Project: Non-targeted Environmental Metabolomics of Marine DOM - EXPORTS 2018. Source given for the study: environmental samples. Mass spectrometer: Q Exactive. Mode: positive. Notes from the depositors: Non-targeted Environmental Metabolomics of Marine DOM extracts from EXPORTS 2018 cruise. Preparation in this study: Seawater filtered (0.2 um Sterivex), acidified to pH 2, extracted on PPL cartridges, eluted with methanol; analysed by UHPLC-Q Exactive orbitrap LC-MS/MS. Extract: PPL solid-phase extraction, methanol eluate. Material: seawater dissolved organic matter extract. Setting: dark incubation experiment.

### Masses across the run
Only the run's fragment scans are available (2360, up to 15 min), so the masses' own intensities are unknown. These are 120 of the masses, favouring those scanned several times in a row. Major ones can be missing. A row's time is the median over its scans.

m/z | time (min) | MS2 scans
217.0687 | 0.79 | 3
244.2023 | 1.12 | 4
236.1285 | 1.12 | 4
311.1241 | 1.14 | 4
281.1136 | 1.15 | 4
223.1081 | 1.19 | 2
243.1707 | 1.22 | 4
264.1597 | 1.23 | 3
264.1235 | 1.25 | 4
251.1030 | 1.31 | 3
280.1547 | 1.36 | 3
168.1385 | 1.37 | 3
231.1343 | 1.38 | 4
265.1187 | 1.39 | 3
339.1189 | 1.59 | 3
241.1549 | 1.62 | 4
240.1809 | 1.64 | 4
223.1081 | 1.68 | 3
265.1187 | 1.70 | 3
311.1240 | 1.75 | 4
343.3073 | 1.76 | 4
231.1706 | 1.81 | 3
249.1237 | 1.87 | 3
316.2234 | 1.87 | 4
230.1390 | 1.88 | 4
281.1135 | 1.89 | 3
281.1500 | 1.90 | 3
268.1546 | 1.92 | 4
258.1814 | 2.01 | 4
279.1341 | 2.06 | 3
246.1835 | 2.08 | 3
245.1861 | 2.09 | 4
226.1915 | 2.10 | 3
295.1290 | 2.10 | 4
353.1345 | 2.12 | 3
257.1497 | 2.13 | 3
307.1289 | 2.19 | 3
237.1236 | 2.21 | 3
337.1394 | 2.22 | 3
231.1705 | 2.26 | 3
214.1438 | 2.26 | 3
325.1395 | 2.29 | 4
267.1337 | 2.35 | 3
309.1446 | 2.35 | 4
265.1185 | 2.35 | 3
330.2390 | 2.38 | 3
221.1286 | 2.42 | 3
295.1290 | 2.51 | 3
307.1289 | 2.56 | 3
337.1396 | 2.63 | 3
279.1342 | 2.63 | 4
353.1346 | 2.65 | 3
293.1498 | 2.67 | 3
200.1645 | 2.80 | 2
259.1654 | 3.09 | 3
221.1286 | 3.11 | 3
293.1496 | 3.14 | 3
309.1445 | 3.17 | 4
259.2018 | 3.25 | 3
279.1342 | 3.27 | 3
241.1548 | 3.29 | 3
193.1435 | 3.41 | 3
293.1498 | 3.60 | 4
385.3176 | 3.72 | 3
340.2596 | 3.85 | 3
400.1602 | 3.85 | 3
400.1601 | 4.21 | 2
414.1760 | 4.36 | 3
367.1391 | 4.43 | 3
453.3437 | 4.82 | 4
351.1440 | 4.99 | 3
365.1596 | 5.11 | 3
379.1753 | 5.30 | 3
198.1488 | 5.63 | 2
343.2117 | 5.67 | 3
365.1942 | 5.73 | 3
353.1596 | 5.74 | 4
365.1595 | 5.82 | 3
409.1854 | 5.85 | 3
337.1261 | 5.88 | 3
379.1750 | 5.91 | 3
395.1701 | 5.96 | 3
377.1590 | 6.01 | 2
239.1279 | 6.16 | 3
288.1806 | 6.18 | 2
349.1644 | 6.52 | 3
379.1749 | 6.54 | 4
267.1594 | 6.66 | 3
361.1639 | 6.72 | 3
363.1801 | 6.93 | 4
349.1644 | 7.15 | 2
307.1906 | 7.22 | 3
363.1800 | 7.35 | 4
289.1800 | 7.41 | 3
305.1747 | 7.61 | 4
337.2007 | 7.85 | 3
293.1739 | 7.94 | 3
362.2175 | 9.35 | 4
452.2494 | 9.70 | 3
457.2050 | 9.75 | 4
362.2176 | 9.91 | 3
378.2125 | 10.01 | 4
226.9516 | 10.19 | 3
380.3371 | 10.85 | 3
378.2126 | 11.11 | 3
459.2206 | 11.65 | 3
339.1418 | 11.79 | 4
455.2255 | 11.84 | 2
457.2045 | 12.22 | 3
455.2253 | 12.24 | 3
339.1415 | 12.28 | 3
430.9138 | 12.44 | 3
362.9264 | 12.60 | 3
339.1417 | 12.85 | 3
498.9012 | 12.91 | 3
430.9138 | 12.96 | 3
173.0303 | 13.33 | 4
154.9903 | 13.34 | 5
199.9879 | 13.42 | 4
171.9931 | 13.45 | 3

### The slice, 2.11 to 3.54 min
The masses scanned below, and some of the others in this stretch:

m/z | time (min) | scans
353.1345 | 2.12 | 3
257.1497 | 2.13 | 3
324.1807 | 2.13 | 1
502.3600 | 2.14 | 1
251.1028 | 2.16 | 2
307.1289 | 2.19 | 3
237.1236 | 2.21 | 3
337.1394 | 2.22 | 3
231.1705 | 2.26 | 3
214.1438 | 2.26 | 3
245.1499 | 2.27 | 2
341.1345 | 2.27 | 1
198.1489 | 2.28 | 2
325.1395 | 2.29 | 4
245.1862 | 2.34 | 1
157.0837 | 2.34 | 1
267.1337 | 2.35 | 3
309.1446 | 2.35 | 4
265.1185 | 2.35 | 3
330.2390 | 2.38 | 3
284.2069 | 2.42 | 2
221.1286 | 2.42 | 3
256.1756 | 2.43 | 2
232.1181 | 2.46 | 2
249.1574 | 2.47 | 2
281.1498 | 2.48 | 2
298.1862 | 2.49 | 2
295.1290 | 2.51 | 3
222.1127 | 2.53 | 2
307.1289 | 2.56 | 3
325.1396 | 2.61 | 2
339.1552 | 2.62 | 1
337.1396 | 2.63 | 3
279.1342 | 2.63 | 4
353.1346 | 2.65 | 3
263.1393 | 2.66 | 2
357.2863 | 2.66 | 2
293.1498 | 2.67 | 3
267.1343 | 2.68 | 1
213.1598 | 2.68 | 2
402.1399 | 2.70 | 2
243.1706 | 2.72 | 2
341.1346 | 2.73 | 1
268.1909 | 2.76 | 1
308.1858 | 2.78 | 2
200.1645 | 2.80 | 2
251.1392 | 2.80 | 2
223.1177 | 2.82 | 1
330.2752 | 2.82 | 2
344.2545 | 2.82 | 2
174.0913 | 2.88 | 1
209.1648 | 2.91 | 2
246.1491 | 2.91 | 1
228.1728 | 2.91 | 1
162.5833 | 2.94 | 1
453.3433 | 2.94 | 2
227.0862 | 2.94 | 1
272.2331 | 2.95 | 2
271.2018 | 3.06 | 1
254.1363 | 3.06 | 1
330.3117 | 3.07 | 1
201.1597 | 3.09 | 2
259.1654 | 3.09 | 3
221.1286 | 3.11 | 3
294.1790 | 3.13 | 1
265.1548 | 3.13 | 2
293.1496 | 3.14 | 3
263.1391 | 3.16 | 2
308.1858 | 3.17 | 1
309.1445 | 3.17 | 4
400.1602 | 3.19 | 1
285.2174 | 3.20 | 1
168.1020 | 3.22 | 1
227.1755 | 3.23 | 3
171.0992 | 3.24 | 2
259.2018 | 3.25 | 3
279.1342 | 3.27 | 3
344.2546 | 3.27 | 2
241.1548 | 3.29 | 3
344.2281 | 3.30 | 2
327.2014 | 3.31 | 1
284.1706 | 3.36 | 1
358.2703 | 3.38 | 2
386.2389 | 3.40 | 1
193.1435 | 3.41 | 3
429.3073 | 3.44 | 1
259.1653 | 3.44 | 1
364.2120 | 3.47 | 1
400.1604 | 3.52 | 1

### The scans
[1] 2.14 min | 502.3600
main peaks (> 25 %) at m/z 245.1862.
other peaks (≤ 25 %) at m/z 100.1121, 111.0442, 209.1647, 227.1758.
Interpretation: Fragments with one fitting formula: 100.1121 C6H14N+. No formula scored well. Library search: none.

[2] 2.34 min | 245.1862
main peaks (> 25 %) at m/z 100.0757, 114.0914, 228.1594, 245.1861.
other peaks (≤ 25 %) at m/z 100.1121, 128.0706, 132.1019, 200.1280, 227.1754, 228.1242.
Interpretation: Precursor loses NH3 to 228.1594. Tentatively N-(6-aminohexanoyl)-6-aminohexanoic acid, NCCCCCC(=O)NCCCCCC(=O)O or a related isomer (C12H24N2O3, [M+H]+). (p = 0.51).
Possible structures for C12H24N2O3 [M+H]+ (probability):
- N-(6-aminohexanoyl)-6-aminohexanoic acid, NCCCCCC(=O)NCCCCCC(=O)O: 37%
- something else: 63%

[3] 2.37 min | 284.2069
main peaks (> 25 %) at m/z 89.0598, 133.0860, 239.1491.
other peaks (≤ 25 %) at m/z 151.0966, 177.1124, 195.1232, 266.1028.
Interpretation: Precursor loses C2H7N to 239.1491. Tentatively 3,6,9,12,15-Pentaoxaheptadecan-1-ol, CCOCCOCCOCCOCCOCCO (C12H26O6, [M+NH4]+). (p = 0.54). Class: Organooxygen compounds.
Possible structures for C12H26O6 [M+NH4]+ (probability):
- 3,6,9,12,15-Pentaoxaheptadecan-1-ol, CCOCCOCCOCCOCCOCCO: 54%
- something else: 46%

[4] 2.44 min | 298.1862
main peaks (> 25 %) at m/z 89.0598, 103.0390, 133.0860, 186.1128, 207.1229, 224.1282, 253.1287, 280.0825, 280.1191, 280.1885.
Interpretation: Precursor loses C2H7N to 253.1287, C3H9NO2 to 207.1229. The ion is C12H28NO7+.

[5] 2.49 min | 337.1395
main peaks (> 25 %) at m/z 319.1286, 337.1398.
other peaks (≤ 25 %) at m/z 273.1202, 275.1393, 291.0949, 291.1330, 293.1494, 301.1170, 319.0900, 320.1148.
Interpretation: Precursor loses H2O to 319.1286, CO2 to 293.1494, CH2O2 to 291.1330. C16H21N2O6+; most likely C16H20N2O6 as [M+H]+. No structure assigned. (p = 0.76)

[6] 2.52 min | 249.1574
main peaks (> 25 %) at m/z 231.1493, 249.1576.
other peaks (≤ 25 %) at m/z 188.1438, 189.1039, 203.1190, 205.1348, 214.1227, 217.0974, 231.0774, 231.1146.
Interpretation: The ion is C12H22N2NaO2+. Another ion of the same compound would help confirm this.

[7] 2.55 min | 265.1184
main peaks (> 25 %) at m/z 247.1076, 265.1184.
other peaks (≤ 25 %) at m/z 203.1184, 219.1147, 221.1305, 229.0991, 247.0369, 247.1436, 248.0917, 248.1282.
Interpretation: Precursor loses NH3 to 248.0917, H2O to 247.1076. Best ion formula, uncertain: C13H17N2O4+. This scan alone may not settle the call.

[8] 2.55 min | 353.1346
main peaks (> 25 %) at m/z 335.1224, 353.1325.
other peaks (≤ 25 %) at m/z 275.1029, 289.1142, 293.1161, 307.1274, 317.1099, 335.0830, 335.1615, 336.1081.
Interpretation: Precursor loses NH3 to 336.1081. Best ion formula, uncertain: C16H21N2O7+.

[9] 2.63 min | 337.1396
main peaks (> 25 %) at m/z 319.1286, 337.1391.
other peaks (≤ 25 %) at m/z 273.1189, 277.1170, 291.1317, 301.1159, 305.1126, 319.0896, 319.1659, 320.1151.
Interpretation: Precursor loses H2O to 319.1286, CH4O to 305.1126. C16H21N2O6+; most likely C16H20N2O6 as [M+H]+. No structure assigned. (p = 0.77)

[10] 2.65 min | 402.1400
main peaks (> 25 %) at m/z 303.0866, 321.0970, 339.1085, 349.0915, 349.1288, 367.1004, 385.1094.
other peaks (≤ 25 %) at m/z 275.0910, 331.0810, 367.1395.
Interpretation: C17H24NO10+; most likely C17H20O10 as [M+NH4]+. No structure assigned. (p = 0.93)

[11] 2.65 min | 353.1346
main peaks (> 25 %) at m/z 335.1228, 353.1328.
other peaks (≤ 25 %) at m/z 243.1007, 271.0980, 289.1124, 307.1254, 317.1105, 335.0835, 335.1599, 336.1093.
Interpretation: Best ion formula, uncertain: C16H21N2O7+. (p = 0.60)

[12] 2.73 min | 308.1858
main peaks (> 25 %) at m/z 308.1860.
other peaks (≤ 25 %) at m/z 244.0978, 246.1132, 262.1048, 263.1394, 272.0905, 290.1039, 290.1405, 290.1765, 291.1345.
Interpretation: Best ion formula, uncertain: C17H26NO4+. This scan alone may not settle the call.

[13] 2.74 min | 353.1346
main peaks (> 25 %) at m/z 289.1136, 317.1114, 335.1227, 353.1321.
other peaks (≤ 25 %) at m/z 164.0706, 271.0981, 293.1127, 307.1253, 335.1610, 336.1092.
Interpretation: Precursor loses NH3 to 336.1092, C2H4O2 to 293.1127. No formula scored well. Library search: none.

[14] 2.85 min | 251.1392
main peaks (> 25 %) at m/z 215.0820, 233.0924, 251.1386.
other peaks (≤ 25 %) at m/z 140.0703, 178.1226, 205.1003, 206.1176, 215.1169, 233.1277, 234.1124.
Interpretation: Precursor loses NH3 to 234.1124, H2O to 233.1277. Best ion formula, uncertain: C13H19N2O3+.

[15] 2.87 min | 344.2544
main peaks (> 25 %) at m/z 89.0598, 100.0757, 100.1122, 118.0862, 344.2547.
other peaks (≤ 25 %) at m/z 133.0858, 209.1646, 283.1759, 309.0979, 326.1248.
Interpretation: Best ion formula, uncertain: C17H34N3O4+. (p = 0.65)

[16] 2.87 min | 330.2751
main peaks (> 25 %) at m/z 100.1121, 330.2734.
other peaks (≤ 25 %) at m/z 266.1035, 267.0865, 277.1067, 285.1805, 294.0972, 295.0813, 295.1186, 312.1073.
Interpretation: The ion is C17H36N3O3+. This scan alone may not settle the call.

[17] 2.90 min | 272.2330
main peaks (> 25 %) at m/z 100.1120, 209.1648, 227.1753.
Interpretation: Precursor loses C2H7N to 227.1753. Fragments with one fitting formula: 100.1120 C6H14N+. Tentative formulas, best first: C14H30N3O2+ 0.83. The first would be C14H29N3O2 as [M+H]+. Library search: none.

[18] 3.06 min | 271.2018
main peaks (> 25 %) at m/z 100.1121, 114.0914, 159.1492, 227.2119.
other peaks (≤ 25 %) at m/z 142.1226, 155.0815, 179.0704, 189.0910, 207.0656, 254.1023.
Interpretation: Precursor loses CO2 to 227.2119. Fragments with one fitting formula: 159.1492 C8H19N2O+, 155.0815 C7H11N2O2+, 142.1226 C8H16NO+, 114.0914 C6H12NO+, 100.1121 C6H14N+. Tentative formulas, best first: C14H27N2O3+ 0.37. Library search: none.

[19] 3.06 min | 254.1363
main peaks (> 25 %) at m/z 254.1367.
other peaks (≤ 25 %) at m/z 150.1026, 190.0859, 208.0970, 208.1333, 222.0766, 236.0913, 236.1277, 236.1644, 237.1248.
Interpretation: The ion is C11H21NNaO4+. Another ion of the same compound would help confirm this.

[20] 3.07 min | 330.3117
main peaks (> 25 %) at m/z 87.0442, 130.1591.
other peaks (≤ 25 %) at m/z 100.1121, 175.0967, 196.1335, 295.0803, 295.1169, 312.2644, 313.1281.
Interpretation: Best ion formula, uncertain: C18H40N3O2+. (p = 0.66)

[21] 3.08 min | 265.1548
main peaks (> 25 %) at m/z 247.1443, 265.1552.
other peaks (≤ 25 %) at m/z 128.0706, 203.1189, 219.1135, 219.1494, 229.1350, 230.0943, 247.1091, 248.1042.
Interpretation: The ion is C14H21N2O3+. (p = 1.00)

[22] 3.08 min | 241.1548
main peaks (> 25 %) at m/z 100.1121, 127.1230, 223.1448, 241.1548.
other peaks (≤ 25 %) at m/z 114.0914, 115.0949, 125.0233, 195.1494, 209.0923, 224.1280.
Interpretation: The ion is C12H21N2O3+. (p = 0.99)

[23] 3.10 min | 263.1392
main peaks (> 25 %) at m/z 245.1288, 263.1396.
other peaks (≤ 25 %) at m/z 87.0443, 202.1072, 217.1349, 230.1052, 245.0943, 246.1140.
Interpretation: The ion is C14H19N2O3+. (p = 1.00)

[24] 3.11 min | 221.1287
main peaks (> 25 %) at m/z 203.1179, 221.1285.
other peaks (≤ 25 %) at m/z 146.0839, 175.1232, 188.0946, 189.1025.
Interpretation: C12H17N2O2+; most likely C12H16N2O2 as [M+H]+. No structure assigned. (p = 0.75)

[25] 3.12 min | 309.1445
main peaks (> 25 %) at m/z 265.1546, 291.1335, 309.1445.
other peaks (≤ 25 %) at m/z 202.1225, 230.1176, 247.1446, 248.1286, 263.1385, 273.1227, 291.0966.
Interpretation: The ion is C15H21N2O5+. (p = 1.00)

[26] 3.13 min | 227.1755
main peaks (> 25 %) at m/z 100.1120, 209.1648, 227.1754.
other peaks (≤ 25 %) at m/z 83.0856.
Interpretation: The ion is C12H23N2O2+. (p = 1.00)

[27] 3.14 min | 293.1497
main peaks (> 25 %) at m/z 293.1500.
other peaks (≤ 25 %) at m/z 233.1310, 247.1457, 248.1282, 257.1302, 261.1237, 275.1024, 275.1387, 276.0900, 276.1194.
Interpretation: Precursor loses H2O to 275.1387, CH4O to 261.1237, CH3NO to 248.1282. The ion is C15H21N2O4+. This scan alone may not settle the call.

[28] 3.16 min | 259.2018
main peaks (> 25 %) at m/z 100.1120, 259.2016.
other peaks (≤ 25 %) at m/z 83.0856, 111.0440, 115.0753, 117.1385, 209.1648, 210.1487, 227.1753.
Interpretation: C13H27N2O3+; most likely C13H26N2O3 as [M+H]+. No structure assigned. (p = 0.99). Class: Fatty Acyls.
Possible structures for C13H26N2O3 [M+H]+ (probability):
- methyl 6-(6-aminohexylamino)-6-oxohexanoate, COC(=O)CCCCC(=O)NCCCCCCN: 45%
- 7-(6-aminohexylamino)-7-oxoheptanoic acid, NCCCCCCNC(=O)CCCCCC(=O)O: 18%
- something else: 37%

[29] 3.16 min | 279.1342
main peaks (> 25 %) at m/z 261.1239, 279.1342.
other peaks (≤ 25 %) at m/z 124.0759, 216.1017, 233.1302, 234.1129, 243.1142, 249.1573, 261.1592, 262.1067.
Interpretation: The ion is C14H19N2O4+. (p = 0.95)

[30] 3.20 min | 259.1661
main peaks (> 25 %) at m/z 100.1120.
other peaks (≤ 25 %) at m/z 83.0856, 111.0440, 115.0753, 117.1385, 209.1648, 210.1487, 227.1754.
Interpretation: The ion is C12H23N2O4+. (p = 0.99)

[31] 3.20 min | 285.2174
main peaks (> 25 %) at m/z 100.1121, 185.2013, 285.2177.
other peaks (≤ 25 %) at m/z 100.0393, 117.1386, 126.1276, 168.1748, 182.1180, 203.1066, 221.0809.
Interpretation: Fragments with one fitting formula: 168.1748 C11H22N+, 126.1276 C8H16N+, 117.1386 C6H17N2+, 100.1121 C6H14N+, 100.0393 C4H6NO2+. Tentative formulas, best first: C15H29N2O3+ 0.64. The first would be C15H28N2O3 as [M+H]+. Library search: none.

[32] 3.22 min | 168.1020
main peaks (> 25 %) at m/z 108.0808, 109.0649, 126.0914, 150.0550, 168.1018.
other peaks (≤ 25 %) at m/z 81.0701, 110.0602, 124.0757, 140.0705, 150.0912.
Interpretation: Precursor loses C2H2O to 126.0914, C2H4O2 to 108.0808. C9H14NO2+; most likely C9H13NO2 as [M+H]+. No structure assigned. (p = 0.81)

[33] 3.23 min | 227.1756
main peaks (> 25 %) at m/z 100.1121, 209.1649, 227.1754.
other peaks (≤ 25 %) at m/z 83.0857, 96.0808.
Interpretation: The ion is C12H23N2O2+. (p = 1.00)

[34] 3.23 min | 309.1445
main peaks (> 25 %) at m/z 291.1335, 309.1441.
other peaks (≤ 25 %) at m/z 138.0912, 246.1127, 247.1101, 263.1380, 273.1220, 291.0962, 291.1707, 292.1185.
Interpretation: The ion is C15H21N2O5+. (p = 0.95)

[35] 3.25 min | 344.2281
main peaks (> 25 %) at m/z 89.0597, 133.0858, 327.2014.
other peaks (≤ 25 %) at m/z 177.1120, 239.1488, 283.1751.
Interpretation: [M+NH4]+ of C14H30O8: heptaethylene glycol, OCCOCCOCCOCCOCCOCCOCCO. (p = 0.96).
Possible structures for C14H30O8 [M+NH4]+ (probability):
- heptaethylene glycol, OCCOCCOCCOCCOCCOCCOCCO: 96%
- something else: 4%

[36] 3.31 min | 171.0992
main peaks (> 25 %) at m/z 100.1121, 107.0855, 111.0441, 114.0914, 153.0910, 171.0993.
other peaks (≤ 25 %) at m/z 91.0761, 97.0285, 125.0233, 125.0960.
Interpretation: Fragments with one fitting formula: 114.0914 C6H12NO+, 111.0441 C6H7O2+, 97.0285 C5H5O2+. No formula scored well. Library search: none.

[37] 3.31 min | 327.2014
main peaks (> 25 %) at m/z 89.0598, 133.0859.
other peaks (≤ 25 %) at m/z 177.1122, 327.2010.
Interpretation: Elutes with scan 35, and together they fit one molecule, C14H30O8, as [M+NH4]+ there and [M+H]+ here. Likely heptaethylene glycol, OCCOCCOCCOCCOCCOCCOCCO or a close isomer (C14H30O8, [M+H]+). (p = 0.70).
Possible structures for C14H30O8 [M+H]+ (probability):
- heptaethylene glycol, OCCOCCOCCOCCOCCOCCOCCO: 14%
- something else: 86%

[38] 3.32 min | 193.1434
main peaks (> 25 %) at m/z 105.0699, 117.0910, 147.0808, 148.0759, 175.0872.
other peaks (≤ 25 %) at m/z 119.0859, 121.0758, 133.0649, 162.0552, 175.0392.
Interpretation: C9H21O4+; most likely C9H20O4 as [M+H]+. No structure assigned.

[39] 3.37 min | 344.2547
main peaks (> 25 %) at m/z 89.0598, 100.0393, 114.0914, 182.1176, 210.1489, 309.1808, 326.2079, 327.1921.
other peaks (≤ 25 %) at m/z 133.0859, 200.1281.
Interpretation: C17H34N3O4+; most likely C17H33N3O4 as [M+H]+. No structure assigned. This scan alone may not settle the call. (p = 0.81)

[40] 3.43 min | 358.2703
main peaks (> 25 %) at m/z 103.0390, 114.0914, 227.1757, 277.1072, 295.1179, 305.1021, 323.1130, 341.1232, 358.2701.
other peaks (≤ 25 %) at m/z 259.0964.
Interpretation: The ion is C18H36N3O4+.

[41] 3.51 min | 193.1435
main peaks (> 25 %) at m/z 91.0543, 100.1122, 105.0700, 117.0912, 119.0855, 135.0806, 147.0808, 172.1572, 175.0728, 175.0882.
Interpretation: Fragments with one fitting formula: 117.0912 C6H13O2+, 100.1122 C6H14N+. No formula scored well. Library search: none.

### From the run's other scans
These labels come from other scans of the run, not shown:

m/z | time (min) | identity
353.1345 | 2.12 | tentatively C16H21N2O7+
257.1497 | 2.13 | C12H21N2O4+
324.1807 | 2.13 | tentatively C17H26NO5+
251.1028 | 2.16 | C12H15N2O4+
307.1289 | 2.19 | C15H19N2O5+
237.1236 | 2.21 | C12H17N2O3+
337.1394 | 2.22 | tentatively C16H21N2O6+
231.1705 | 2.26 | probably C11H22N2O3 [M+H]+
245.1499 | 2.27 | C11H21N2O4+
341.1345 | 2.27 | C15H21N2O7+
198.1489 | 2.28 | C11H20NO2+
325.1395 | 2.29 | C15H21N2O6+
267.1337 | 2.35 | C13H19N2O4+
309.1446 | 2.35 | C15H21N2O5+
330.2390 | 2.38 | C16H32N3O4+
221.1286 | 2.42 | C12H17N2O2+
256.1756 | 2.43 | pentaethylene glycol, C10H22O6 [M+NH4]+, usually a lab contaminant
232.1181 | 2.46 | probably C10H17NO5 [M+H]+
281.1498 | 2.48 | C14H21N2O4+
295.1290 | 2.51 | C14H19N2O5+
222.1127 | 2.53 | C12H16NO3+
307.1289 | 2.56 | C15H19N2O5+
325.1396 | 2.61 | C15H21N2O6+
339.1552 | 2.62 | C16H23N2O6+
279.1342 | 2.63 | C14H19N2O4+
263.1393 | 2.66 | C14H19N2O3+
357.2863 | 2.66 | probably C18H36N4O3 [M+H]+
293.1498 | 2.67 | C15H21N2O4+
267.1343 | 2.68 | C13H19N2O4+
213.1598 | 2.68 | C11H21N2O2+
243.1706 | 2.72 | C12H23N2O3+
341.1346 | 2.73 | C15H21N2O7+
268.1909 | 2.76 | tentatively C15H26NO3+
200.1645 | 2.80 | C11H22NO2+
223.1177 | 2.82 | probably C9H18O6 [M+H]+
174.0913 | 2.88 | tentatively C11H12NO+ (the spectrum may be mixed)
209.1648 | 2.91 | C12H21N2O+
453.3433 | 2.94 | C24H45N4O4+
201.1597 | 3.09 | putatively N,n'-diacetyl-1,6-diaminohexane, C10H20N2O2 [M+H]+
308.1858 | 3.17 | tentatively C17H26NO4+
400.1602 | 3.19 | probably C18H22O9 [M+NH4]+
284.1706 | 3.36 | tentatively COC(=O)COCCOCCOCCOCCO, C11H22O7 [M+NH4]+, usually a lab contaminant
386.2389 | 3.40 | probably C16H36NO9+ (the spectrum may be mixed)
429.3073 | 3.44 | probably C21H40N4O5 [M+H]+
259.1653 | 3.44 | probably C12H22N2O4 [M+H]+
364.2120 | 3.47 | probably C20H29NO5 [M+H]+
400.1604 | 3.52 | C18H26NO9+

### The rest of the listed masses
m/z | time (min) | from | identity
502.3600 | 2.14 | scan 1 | unknown
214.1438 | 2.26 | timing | probably [M+H-NH3]+ of the molecule that gives 231.1705 (C11H22N2O3)
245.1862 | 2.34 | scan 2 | tentatively N-(6-aminohexanoyl)-6-aminohexanoic acid or an isomer, C12H24N2O3 [M+H]+, usually a lab contaminant
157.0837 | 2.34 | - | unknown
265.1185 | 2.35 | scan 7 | tentatively C13H17N2O4+
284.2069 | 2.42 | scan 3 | tentatively 3,6,9,12,15-Pentaoxaheptadecan-1-ol, C12H26O6 [M+NH4]+, usually a lab contaminant
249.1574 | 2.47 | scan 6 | probably C12H22N2NaO2+
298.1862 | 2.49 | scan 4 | probably C12H28NO7+
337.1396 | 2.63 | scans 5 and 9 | probably C16H20N2O6 [M+H]+
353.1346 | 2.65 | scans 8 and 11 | tentatively C16H21N2O7+
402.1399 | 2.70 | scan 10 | probably C17H20O10 [M+NH4]+
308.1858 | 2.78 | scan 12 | tentatively C17H26NO4+
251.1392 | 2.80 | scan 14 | tentatively C13H19N2O3+
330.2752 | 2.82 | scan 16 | probably C17H36N3O3+
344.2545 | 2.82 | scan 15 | tentatively C17H34N3O4+
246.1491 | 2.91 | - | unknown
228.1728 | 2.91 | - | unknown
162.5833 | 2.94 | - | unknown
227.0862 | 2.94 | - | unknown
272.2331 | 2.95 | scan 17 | unknown
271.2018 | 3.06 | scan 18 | unknown
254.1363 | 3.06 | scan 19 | probably C11H21NNaO4+
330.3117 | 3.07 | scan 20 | tentatively C18H40N3O2+
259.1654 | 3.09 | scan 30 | C12H23N2O4+
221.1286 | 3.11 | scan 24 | probably C12H16N2O2 [M+H]+
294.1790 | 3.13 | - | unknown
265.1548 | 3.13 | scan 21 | C14H21N2O3+
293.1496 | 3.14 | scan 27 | probably C15H21N2O4+
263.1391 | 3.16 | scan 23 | C14H19N2O3+
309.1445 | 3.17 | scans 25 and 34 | C15H21N2O5+
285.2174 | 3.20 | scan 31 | unknown
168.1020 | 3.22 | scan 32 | probably C9H13NO2 [M+H]+
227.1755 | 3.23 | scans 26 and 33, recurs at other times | C12H23N2O2+ (perhaps background, or a peak's tail)
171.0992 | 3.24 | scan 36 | unknown
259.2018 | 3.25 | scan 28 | probably C13H26N2O3 [M+H]+
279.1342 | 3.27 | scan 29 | C14H19N2O4+
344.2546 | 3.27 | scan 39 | probably C17H33N3O4 [M+H]+
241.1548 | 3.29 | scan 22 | C12H21N2O3+
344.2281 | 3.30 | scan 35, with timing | probably [M+NH4]+ of the molecule that gives 327.2014 (likely heptaethylene glycol or an isomer), usually a lab contaminant
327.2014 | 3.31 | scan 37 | likely heptaethylene glycol or an isomer, C14H30O8 [M+H]+, usually a lab contaminant
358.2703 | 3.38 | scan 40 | probably C18H36N3O4+
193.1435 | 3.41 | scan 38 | probably C9H20O4 [M+H]+

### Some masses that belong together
- At 2.26 min, 2 masses probably come from one molecule, C11H22N2O3: 231.1705 [M+H]+ and 214.1438 [M+H-NH3]+.
- At 3.31 min, 2 masses probably come from one molecule, likely heptaethylene glycol or an isomer (C14H30O8), usually a lab contaminant: 327.2014 [M+H]+ and 344.2281 [M+NH4]+.